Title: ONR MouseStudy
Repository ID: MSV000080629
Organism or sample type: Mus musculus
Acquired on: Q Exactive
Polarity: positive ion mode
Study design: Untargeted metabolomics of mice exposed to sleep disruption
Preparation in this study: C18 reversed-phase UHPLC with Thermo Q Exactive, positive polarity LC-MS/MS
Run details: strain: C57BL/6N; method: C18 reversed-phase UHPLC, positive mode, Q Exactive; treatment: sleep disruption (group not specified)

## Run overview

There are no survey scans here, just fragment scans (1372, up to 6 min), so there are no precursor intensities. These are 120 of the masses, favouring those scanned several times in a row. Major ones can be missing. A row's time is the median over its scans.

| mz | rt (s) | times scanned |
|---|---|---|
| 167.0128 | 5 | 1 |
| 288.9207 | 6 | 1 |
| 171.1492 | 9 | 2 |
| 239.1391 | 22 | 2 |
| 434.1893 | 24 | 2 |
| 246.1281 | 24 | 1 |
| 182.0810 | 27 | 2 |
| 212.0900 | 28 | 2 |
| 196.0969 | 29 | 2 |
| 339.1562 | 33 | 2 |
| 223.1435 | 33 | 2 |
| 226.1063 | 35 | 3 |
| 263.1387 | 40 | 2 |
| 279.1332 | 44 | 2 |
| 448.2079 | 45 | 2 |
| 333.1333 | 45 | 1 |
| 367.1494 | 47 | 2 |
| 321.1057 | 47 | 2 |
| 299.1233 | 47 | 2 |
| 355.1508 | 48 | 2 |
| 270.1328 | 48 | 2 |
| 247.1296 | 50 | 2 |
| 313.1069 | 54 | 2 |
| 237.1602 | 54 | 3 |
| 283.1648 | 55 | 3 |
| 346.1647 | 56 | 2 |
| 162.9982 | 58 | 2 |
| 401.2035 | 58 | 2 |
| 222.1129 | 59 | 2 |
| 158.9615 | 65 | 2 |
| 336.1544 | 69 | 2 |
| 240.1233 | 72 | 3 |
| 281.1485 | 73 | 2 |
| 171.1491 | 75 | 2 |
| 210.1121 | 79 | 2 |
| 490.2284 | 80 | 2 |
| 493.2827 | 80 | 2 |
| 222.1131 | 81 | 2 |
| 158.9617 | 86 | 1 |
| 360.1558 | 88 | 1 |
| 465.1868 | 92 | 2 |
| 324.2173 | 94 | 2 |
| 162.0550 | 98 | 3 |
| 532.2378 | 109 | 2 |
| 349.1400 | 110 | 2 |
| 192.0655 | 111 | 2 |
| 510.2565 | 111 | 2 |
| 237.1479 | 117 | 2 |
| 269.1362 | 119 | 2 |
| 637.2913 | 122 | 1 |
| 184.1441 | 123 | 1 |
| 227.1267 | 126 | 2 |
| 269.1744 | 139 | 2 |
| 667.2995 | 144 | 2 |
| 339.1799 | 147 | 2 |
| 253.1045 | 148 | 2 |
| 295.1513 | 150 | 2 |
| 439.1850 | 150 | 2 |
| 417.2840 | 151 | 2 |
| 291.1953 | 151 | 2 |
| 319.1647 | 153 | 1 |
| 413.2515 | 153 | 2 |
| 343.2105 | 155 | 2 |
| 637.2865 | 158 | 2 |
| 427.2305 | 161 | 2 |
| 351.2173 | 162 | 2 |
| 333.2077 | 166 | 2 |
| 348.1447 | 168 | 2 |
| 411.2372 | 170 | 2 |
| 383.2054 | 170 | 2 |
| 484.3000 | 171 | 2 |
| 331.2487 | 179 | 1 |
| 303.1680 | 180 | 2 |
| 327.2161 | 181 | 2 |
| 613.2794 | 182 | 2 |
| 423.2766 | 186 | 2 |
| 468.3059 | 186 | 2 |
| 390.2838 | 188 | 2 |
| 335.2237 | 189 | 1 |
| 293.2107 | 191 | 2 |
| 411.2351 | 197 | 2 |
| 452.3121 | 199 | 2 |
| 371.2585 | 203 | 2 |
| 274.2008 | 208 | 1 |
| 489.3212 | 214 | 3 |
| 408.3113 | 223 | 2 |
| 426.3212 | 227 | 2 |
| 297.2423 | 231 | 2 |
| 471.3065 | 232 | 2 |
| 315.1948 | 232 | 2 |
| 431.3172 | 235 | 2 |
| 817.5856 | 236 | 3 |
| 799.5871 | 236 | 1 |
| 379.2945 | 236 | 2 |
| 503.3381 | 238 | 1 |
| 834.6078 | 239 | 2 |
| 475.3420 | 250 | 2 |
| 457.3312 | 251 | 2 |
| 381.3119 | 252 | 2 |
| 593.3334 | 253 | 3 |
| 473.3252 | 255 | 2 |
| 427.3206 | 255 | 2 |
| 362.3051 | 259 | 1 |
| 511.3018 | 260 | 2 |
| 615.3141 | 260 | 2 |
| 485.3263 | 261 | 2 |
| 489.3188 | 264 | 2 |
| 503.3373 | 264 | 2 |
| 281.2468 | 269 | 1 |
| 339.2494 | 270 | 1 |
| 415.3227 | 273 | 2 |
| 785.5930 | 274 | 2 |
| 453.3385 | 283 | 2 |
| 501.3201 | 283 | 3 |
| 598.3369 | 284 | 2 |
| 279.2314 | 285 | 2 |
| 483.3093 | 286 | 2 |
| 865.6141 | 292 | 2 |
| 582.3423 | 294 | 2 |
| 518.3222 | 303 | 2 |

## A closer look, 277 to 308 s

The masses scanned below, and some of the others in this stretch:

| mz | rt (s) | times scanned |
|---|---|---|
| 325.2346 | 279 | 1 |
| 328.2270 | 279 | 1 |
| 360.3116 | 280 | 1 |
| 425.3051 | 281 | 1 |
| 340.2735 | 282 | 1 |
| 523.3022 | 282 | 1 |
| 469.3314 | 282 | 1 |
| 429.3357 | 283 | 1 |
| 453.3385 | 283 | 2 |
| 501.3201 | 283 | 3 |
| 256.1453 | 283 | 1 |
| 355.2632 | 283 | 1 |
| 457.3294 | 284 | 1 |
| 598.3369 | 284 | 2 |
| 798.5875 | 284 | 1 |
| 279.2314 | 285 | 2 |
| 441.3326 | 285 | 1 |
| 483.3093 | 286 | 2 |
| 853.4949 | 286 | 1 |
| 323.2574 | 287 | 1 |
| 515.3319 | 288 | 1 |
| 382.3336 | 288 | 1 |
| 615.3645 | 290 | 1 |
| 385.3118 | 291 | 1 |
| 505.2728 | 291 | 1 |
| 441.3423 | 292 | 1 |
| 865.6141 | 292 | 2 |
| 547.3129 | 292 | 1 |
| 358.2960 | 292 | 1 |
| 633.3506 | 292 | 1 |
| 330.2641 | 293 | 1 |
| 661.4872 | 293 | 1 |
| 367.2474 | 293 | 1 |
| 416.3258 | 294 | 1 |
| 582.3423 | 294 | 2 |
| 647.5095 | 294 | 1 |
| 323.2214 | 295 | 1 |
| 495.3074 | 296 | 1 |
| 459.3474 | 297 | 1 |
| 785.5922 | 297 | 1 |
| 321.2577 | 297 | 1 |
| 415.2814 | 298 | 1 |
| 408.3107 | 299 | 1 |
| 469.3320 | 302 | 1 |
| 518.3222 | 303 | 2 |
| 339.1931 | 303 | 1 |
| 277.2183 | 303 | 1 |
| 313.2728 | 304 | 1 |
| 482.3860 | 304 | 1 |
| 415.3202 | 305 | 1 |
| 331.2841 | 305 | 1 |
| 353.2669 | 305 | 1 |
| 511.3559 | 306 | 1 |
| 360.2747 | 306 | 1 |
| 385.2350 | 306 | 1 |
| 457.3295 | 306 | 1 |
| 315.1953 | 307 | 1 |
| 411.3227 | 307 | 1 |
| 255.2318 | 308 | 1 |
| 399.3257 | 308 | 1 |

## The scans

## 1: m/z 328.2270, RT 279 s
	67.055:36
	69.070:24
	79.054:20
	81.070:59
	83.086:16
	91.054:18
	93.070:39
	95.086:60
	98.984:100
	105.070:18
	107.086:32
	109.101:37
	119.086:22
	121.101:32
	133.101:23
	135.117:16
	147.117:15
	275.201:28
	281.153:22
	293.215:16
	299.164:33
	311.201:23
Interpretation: Ion formula probably C21H30NO2+.
Peak formulas, by exact mass: 311.201 = C21H27O2+; 293.215 = C21H27N+•; 275.201 = C18H27O2+; 147.117 = C11H15+; 135.117 = C10H15+; 119.086 = C9H11+; 109.101 = C8H13+; 107.086 = C8H11+; 105.070 = C8H9+; 95.086 = C7H11+; 93.070 = C7H9+; 91.054 = C7H7+; 83.086 = C6H11+; 81.070 = C6H9+; 79.054 = C6H7+; 69.070 = C5H9+; 67.055 = C5H7+

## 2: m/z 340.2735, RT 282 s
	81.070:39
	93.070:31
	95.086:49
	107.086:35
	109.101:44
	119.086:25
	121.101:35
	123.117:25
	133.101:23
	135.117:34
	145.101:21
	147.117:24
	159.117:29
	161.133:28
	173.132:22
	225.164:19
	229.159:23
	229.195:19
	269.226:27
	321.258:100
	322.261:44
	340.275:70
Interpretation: Small ions: 173.132 C13H17+, 161.133 C12H17+, 159.117 C12H15+, 147.117 C11H15+, 145.101 C11H13+, 135.117 C10H15+, 123.117 C9H15+, 119.086 C9H11+, 109.101 C8H13+, 107.086 C8H11+, 95.086 C7H11+, 93.070 C7H9+, 81.070 C6H9+.

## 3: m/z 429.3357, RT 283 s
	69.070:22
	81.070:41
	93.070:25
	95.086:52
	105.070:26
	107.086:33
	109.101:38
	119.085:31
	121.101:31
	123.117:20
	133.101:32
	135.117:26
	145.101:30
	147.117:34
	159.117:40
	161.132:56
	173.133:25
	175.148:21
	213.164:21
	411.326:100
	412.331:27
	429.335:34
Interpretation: Ion formula C28H45O3+; adduct and structure open.
Peak formulas, by exact mass: 429.335 = C28H45O3+ precursor; 411.326 = C28H43O2+; 213.164 = C16H21+; 175.148 = C13H19+; 173.133 = C13H17+; 161.132 = C12H17+; 159.117 = C12H15+; 147.117 = C11H15+; 145.101 = C11H13+; 135.117 = C10H15+; 123.117 = C9H15+; 119.085 = C9H11+; 109.101 = C8H13+; 107.086 = C8H11+; 105.070 = C8H9+; 95.086 = C7H11+; 93.070 = C7H9+; 81.070 = C6H9+; 69.070 = C5H9+

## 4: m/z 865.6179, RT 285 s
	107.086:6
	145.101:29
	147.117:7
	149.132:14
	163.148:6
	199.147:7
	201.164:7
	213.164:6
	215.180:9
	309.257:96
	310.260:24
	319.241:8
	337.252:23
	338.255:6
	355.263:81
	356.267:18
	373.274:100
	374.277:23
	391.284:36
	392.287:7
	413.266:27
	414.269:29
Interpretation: Small ions: 163.148 C12H19+, 149.132 C11H17+, 147.117 C11H15+, 145.101 C11H13+, 107.086 C8H11+.

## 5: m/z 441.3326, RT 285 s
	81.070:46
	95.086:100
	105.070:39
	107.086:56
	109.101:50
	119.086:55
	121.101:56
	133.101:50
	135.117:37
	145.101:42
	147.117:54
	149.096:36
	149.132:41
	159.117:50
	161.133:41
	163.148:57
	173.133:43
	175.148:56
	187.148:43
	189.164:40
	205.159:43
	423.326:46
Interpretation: Ion C24H45N2O5+; neutral C24H44N2O5, RDBE 4; structure open.
Peak formulas, by exact mass: 205.159 = C14H21O+; 189.164 = C14H21+; 187.148 = C14H19+; 175.148 = C13H19+; 173.133 = C13H17+; 163.148 = C12H19+; 161.133 = C12H17+; 159.117 = C12H15+; 149.132 = C11H17+; 149.096 = C10H13O+; 147.117 = C11H15+; 145.101 = C11H13+; 135.117 = C10H15+; 119.086 = C9H11+; 109.101 = C8H13+; 107.086 = C8H11+; 105.070 = C8H9+; 95.086 = C7H11+; 81.070 = C6H9+

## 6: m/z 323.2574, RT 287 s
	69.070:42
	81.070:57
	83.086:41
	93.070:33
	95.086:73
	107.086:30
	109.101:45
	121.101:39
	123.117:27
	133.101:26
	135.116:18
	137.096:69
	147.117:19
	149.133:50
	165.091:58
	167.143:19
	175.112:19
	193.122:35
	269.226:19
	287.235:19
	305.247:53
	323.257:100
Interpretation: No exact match. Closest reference: FA 20:4 ([M+H]+ 305.2475), shifted by +18.0106 (+H2O). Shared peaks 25, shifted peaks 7. Ion formula C20H35O3+. The scaffold is a hypothesis.
Peak formulas, by exact mass: 323.257 = C20H35O3+ precursor; 305.247 = C20H33O2+; 193.122 = C12H17O2+; 175.112 = C12H15O+; 167.143 = C11H19O+; 165.091 = C10H13O2+; 149.133 = C11H17+; 147.117 = C11H15+; 137.096 = C9H13O+; 135.116 = C10H15+; 123.117 = C9H15+; 109.101 = C8H13+; 107.086 = C8H11+; 95.086 = C7H11+; 93.070 = C7H9+; 83.086 = C6H11+; 81.070 = C6H9+; 69.070 = C5H9+

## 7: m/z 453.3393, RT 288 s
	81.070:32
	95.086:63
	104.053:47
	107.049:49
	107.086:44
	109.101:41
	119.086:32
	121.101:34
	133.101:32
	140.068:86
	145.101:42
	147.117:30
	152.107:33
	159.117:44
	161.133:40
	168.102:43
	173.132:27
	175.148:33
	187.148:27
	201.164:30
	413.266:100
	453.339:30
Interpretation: Ion formula C30H45O3+; adduct and structure open.
Peak formulas, by exact mass: 453.339 = C30H45O3+ precursor; 201.164 = C15H21+; 187.148 = C14H19+; 175.148 = C13H19+; 173.132 = C13H17+; 161.133 = C12H17+; 159.117 = C12H15+; 147.117 = C11H15+; 145.101 = C11H13+; 119.086 = C9H11+; 109.101 = C8H13+; 107.086 = C8H11+; 107.049 = C7H7O+; 95.086 = C7H11+; 81.070 = C6H9+

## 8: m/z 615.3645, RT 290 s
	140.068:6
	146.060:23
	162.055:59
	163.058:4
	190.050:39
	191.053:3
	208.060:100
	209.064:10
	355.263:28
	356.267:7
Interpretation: Ion formula probably C34H51N2O8+. Class: Steroids and steroid derivatives.
Peak formulas, by exact mass: 355.263 = C24H35O2+; 208.060 = C10H10NO4+; 190.050 = C10H8NO3+; 162.055 = C9H8NO2+; 146.060 = C9H8NO+

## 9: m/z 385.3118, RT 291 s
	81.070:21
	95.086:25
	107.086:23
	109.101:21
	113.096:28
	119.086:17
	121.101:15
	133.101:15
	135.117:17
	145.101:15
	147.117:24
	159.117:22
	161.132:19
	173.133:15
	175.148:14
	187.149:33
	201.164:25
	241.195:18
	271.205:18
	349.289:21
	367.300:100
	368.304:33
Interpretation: Ion formula C26H41O2+; adduct and structure open. Class: Steroids and steroid derivatives.
Peak formulas, by exact mass: 367.300 = C26H39O+; 349.289 = C26H37+; 271.205 = C19H27O+; 241.195 = C18H25+; 201.164 = C15H21+; 187.149 = C14H19+; 175.148 = C13H19+; 173.133 = C13H17+; 161.132 = C12H17+; 159.117 = C12H15+; 147.117 = C11H15+; 145.101 = C11H13+; 135.117 = C10H15+; 119.086 = C9H11+; 113.096 = C7H13O+; 109.101 = C8H13+; 107.086 = C8H11+; 95.086 = C7H11+; 81.070 = C6H9+

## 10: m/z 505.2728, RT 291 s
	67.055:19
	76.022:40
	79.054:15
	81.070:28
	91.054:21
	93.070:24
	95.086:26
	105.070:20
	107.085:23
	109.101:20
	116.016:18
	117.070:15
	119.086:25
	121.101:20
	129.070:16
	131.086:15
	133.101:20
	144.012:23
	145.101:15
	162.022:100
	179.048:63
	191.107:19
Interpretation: Ion formula probably C27H41N2O5S+.
Peak formulas, by exact mass: 191.107 = C12H15O2+; 162.022 = C5H8NO3S+; 145.101 = C11H13+; 144.012 = C5H6NO2S+; 131.086 = C10H11+; 129.070 = C10H9+; 119.086 = C9H11+; 117.070 = C9H9+; 116.016 = C4H6NOS+; 109.101 = C8H13+; 107.085 = C8H11+; 105.070 = C8H9+; 95.086 = C7H11+; 93.070 = C7H9+; 91.054 = C7H7+; 81.070 = C6H9+; 79.054 = C6H7+; 76.022 = C2H6NS+; 67.055 = C5H7+

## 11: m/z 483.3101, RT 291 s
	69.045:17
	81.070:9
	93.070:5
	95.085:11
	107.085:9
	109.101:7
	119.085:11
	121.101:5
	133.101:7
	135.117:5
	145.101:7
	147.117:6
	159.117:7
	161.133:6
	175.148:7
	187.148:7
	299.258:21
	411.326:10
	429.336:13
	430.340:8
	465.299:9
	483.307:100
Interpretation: Neutral losses: H2O to 465.299. Small ions: 161.133 C12H17+, 159.117 C12H15+, 147.117 C11H15+, 145.101 C11H13+, 135.117 C10H15+, 119.085 C9H11+, 109.101 C8H13+, 107.085 C8H11+, 95.085 C7H11+, 93.070 C7H9+, 81.070 C6H9+, 69.045 C3H5N2+.

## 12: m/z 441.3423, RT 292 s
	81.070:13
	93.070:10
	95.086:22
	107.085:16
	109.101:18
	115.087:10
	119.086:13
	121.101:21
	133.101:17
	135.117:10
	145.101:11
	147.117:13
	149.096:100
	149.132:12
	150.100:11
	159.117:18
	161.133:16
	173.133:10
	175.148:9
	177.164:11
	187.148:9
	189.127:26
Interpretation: Tentative formulas, best first: C23H45N4O4+ 0.68. Top candidate: [M+H]+ of C23H44N4O4. Assuming C23H45N4O4+: assigned product ions: 189.127 C13H17O+, 187.148 C14H19+, 177.164 C13H21+, 175.148 C13H19+, 173.133 C13H17+, 161.133 C12H17+, 159.117 C12H15+, 149.132 C11H17+, 149.096 C10H13O+, 147.117 C11H15+, 145.101 C11H13+, 135.117 C10H15+, 119.086 C9H11+, 115.087 C5H11N2O+, 109.101 C8H13+, 107.085 C8H11+, 95.086 C7H11+, 93.070 C7H9+, 81.070 C6H9+.

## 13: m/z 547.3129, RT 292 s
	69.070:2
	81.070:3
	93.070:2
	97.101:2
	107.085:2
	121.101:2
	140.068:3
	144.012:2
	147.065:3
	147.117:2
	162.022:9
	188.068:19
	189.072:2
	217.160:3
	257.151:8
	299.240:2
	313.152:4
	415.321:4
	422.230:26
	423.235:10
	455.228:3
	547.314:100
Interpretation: Small ions: 147.117 C11H15+, 107.085 C8H11+, 97.101 C7H13+, 93.070 C7H9+, 81.070 C6H9+, 69.070 C5H9+.

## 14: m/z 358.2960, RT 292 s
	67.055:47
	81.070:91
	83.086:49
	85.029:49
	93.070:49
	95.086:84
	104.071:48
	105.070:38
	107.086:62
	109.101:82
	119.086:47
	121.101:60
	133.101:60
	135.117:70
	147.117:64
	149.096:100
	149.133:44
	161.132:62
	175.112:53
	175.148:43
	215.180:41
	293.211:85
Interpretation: Ion formula probably C20H40NO4+.
Peak formulas, by exact mass: 175.148 = C13H19+; 175.112 = C12H15O+; 161.132 = C12H17+; 149.133 = C11H17+; 149.096 = C10H13O+; 147.117 = C11H15+; 135.117 = C10H15+; 119.086 = C9H11+; 109.101 = C8H13+; 107.086 = C8H11+; 105.070 = C8H9+; 95.086 = C7H11+; 93.070 = C7H9+; 85.029 = C4H5O2+; 83.086 = C6H11+; 81.070 = C6H9+; 67.055 = C5H7+

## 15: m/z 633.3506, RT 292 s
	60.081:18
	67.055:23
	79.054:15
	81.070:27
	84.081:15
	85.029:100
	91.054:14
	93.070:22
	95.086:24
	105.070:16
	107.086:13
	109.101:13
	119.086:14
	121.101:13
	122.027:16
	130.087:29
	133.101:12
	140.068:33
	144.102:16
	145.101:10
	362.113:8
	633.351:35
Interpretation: Small ions: 145.101 C11H13+, 130.087 C6H12NO2+, 119.086 C9H11+, 109.101 C8H13+, 107.086 C8H11+, 105.070 C8H9+, 95.086 C7H11+, 93.070 C7H9+, 91.054 C7H7+, 85.029 C4H5O2+, 84.081 C5H10N+, 81.070 C6H9+, 79.054 C6H7+, 67.055 C5H7+, 60.081 C3H10N+. Often a marker: 85.029 (the acylcarnitine marker), 84.081 (lysine or pipecolate immonium); isomers are possible.

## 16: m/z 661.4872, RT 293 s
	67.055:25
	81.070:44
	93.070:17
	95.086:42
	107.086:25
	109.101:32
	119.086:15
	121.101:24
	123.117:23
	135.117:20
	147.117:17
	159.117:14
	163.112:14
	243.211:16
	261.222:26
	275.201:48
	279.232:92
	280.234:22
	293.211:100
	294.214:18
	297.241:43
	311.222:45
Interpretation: Ion formula probably C36H69O10+. This ion alone may not settle the call.
Peak formulas, by exact mass: 311.222 = C18H31O4+; 297.241 = C18H33O3+; 293.211 = C18H29O3+; 279.232 = C18H31O2+; 275.201 = C18H27O2+; 261.222 = C18H29O+; 243.211 = C18H27+; 163.112 = C11H15O+; 159.117 = C12H15+; 147.117 = C11H15+; 135.117 = C10H15+; 123.117 = C9H15+; 119.086 = C9H11+; 109.101 = C8H13+; 107.086 = C8H11+; 95.086 = C7H11+; 93.070 = C7H9+; 81.070 = C6H9+; 67.055 = C5H7+

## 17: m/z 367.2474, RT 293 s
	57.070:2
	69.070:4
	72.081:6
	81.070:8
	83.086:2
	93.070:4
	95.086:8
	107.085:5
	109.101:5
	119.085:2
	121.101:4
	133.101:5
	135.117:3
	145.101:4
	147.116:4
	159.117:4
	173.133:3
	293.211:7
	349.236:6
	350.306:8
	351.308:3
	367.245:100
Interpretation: Neutral losses: H2O to 349.236. Small ions: 173.133 C13H17+, 159.117 C12H15+, 145.101 C11H13+, 135.117 C10H15+, 119.085 C9H11+, 109.101 C8H13+, 107.085 C8H11+, 95.086 C7H11+, 93.070 C7H9+, 83.086 C6H11+, 81.070 C6H9+, 72.081 C4H10N+, 69.070 C5H9+, 57.070 C4H9+.

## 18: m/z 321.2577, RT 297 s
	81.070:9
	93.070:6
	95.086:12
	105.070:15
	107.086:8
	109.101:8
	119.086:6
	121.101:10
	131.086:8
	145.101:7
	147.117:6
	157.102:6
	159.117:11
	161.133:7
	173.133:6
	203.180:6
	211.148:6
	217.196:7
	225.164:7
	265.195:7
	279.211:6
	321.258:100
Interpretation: Ion formula C24H33+; adduct and structure open. This ion alone may not settle the call.
Peak formulas, by exact mass: 321.258 = C24H33+ precursor; 279.211 = C21H27+; 265.195 = C20H25+; 225.164 = C17H21+; 217.196 = C16H25+; 211.148 = C16H19+; 203.180 = C15H23+; 173.133 = C13H17+; 161.133 = C12H17+; 159.117 = C12H15+; 157.102 = C12H13+; 147.117 = C11H15+; 145.101 = C11H13+; 131.086 = C10H11+; 119.086 = C9H11+; 109.101 = C8H13+; 107.086 = C8H11+; 105.070 = C8H9+; 95.086 = C7H11+; 93.070 = C7H9+; 81.070 = C6H9+

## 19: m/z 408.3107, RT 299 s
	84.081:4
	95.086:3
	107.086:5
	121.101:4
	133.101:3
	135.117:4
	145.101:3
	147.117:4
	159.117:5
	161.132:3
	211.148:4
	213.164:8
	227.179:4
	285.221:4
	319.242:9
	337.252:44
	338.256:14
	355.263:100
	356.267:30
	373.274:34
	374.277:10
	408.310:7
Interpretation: [M+NH4]+ of C24H38O4; a weak lead is 7alpha-hydroxy-3-oxo-5beta-cholan-24-oate, CC(CCC(=O)O)C1CCC2C3C(O)CC4CC(=O)CCC4(C)C3CCC12C or something close to it. Class: Steroids and steroid derivatives.
Peak formulas, by exact mass: 408.310 = C24H42NO4+ precursor; 373.274 = C24H37O3+; 355.263 = C24H35O2+; 337.252 = C24H33O+; 319.242 = C24H31+; 213.164 = C16H21+; 159.117 = C12H15+; 107.086 = C8H11+
Ranked candidates for C24H38O4 [M+NH4]+: 7alpha-hydroxy-3-oxo-5beta-cholan-24-oate, CC(CCC(=O)O)C1CCC2C3C(O)CC4CC(=O)CCC4(C)C3CCC12C: 0.41; 12alpha-hydroxy-3-oxo-5beta-cholan-24-oate, CC(CCC(=O)O)C1CCC2C3CCC4CC(=O)CCC4(C)C3CC(O)C12C: 0.24; 3beta-Hydroxy-11-oxo-5beta-cholan-24-oic Acid, CC(CCC(=O)O)C1CCC2C3CCC4CC(O)CCC4(C)C3C(=O)CC12C: 0.06; CC(CCC(=O)O)C1CCC2C3CC(=O)C4CC(O)CCC4(C)C3CCC12C: 0.05; something else: 0.24

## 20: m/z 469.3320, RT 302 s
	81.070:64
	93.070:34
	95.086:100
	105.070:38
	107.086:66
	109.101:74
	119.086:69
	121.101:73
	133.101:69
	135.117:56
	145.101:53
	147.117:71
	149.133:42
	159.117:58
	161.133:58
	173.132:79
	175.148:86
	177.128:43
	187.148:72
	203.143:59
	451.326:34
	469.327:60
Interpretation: Small ions: 173.132 C13H17+, 161.133 C12H17+, 159.117 C12H15+, 149.133 C11H17+, 147.117 C11H15+, 145.101 C11H13+, 135.117 C10H15+, 119.086 C9H11+, 109.101 C8H13+, 107.086 C8H11+, 105.070 C8H9+, 95.086 C7H11+, 93.070 C7H9+, 81.070 C6H9+.

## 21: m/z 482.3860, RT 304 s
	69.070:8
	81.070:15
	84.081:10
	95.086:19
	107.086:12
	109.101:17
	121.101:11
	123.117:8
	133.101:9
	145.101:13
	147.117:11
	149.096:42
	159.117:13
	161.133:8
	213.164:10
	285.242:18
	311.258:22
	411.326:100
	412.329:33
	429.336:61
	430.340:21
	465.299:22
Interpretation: Ion formula C28H52NO5+; adduct and structure open. Class: Steroids and steroid derivatives.
Peak formulas, by exact mass: 429.336 = C28H45O3+; 411.326 = C28H43O2+; 311.258 = C19H35O3+; 285.242 = C17H33O3+; 213.164 = C16H21+; 161.133 = C12H17+; 159.117 = C12H15+; 149.096 = C10H13O+; 147.117 = C11H15+; 145.101 = C11H13+; 123.117 = C9H15+; 109.101 = C8H13+; 107.086 = C8H11+; 95.086 = C7H11+; 81.070 = C6H9+; 69.070 = C5H9+

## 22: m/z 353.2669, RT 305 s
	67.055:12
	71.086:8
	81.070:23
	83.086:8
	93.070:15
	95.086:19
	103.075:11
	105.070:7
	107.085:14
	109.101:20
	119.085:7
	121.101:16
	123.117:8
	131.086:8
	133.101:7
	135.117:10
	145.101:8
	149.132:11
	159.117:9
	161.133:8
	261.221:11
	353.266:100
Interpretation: Lipid MG 18:3 (C21H36O4, [M+H]+), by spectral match. Compound class: monoacylglycerol.
Peak formulas, by exact mass: 353.266 = C21H37O4+ precursor; 261.221 = C18H29O+; 161.133 = C12H17+; 159.117 = C12H15+; 149.132 = C11H17+; 145.101 = C11H13+; 135.117 = C10H15+; 131.086 = C10H11+; 123.117 = C9H15+; 119.085 = C9H11+; 109.101 = C8H13+; 107.085 = C8H11+; 105.070 = C8H9+; 95.086 = C7H11+; 93.070 = C7H9+; 83.086 = C6H11+; 81.070 = C6H9+; 67.055 = C5H7+

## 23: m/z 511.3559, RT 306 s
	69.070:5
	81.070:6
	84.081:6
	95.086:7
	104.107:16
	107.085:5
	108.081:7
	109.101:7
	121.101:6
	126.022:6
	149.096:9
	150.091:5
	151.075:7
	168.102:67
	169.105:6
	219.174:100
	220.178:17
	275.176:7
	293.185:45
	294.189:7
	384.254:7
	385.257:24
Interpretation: Ion formula probably C28H51N2O4S+.
Peak formulas, by exact mass: 385.257 = C25H37OS+; 293.185 = C16H25N2O3+; 275.176 = C16H23N2O2+; 219.174 = C15H23O+; 168.102 = C9H14NO2+; 151.075 = C9H11O2+; 150.091 = C9H12NO+; 149.096 = C10H13O+; 126.022 = C2H8NO3S+; 109.101 = C8H13+; 108.081 = C7H10N+; 107.085 = C8H11+; 104.107 = C5H14NO+; 95.086 = C7H11+; 84.081 = C5H10N+; 81.070 = C6H9+; 69.070 = C5H9+

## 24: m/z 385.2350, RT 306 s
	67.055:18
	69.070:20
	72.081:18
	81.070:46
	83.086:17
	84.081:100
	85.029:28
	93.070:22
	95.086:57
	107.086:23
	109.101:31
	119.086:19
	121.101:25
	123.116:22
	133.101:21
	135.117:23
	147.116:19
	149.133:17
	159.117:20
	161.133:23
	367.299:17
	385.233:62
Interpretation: Small ions: 161.133 C12H17+, 159.117 C12H15+, 149.133 C11H17+, 147.116 C11H15+, 135.117 C10H15+, 123.116 C9H15+, 119.086 C9H11+, 109.101 C8H13+, 107.086 C8H11+, 95.086 C7H11+, 93.070 C7H9+, 85.029 C4H5O2+, 84.081 C5H10N+, 83.086 C6H11+, 81.070 C6H9+, 72.081 C4H10N+, 69.070 C5H9+, 67.055 C5H7+. Often a marker: 84.081 (lysine or pipecolate immonium); isomers are possible. Tentative formulas, best first: C19H33N2O6+ 0.08.

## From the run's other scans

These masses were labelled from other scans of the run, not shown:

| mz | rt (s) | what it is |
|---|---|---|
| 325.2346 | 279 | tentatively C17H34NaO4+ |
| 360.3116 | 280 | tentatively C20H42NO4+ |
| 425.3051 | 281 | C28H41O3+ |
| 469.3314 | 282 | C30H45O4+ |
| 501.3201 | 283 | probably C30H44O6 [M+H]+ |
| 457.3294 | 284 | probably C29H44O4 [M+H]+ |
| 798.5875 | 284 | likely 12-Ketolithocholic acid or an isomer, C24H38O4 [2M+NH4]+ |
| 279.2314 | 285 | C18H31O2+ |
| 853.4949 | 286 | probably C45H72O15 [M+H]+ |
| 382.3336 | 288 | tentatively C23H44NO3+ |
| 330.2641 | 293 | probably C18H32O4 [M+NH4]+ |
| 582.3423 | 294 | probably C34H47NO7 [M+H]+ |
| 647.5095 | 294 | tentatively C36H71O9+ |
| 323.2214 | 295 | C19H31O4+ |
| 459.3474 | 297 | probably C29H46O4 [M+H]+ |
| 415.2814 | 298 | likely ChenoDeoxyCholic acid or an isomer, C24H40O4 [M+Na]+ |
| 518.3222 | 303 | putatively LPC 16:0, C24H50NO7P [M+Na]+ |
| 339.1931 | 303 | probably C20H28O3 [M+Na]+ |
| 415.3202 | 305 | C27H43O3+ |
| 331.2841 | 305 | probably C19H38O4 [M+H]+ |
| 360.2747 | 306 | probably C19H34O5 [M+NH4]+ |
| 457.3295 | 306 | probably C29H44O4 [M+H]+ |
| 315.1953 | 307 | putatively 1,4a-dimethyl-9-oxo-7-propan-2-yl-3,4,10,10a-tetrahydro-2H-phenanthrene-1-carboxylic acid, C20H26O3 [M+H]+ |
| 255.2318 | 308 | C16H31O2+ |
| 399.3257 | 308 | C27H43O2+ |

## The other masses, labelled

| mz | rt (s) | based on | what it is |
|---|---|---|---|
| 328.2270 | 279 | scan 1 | tentatively C21H30NO2+ |
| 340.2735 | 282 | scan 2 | unknown |
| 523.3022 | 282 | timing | probably [M+Na]+ of the molecule that gives 501.3201 (C30H44O6) |
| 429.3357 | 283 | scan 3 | C28H45O3+ |
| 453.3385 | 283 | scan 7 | C30H45O3+ |
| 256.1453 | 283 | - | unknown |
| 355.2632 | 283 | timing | probably [M+H-2H2O]+ of the molecule that gives 798.5875 (likely 12-Ketolithocholic acid or an isomer) |
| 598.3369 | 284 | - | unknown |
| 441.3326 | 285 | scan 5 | C24H45N2O5+ |
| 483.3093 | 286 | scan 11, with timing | probably [M+H-H2O]+ of the molecule that gives 501.3201 (C30H44O6) |
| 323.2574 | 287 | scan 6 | C20H35O3+ |
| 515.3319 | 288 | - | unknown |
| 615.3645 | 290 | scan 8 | tentatively C34H51N2O8+ |
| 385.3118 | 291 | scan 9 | C26H41O2+ |
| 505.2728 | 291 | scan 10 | tentatively C27H41N2O5S+ |
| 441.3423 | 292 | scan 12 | unknown |
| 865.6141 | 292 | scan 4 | unknown |
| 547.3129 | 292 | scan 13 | unknown |
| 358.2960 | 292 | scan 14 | tentatively C20H40NO4+ |
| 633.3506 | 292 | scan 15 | unknown |
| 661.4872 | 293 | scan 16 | tentatively C36H69O10+ |
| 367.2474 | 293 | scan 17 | unknown |
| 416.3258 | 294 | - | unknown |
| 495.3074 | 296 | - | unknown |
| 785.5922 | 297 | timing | probably [2M+H]+ of the molecule that gives 415.2814 (likely ChenoDeoxyCholic acid or an isomer) |
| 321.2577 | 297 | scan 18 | probably C24H33+ |
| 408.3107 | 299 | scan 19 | tentatively 7alpha-hydroxy-3-oxo-5beta-cholan-24-oate or an isomer, C24H38O4 [M+NH4]+ |
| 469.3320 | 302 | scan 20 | unknown |
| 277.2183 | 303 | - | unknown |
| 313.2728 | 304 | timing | probably [M+H-H2O]+ of the molecule that gives 331.2841 (C19H38O4) |
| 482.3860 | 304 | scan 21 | C28H52NO5+ |
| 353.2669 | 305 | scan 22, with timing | putatively MG 18:3, C21H36O4 [M+H]+, though it may just be [M+Na]+ of the molecule that gives 331.2841 (C19H38O4) |
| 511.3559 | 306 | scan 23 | tentatively C28H51N2O4S+ |
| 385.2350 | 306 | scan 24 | unknown |
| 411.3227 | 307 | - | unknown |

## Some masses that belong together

- At 283 s, 3 masses probably come from one molecule, C30H44O6: 501.3201 [M+H]+, 523.3022 [M+Na]+ and 483.3093 [M+H-H2O]+.
- At 284 s, 2 masses probably come from one molecule, likely 12-Ketolithocholic acid or an isomer (C24H38O4): 798.5875 [2M+NH4]+ and 355.2632 [M+H-2H2O]+.
- At 298 s, 2 masses probably come from one molecule, likely ChenoDeoxyCholic acid or an isomer (C24H40O4): 415.2814 [M+Na]+ and 785.5922 [2M+H]+.
- At 305 s, 2 masses probably come from one molecule, C19H38O4: 331.2841 [M+H]+ and 313.2728 [M+H-H2O]+.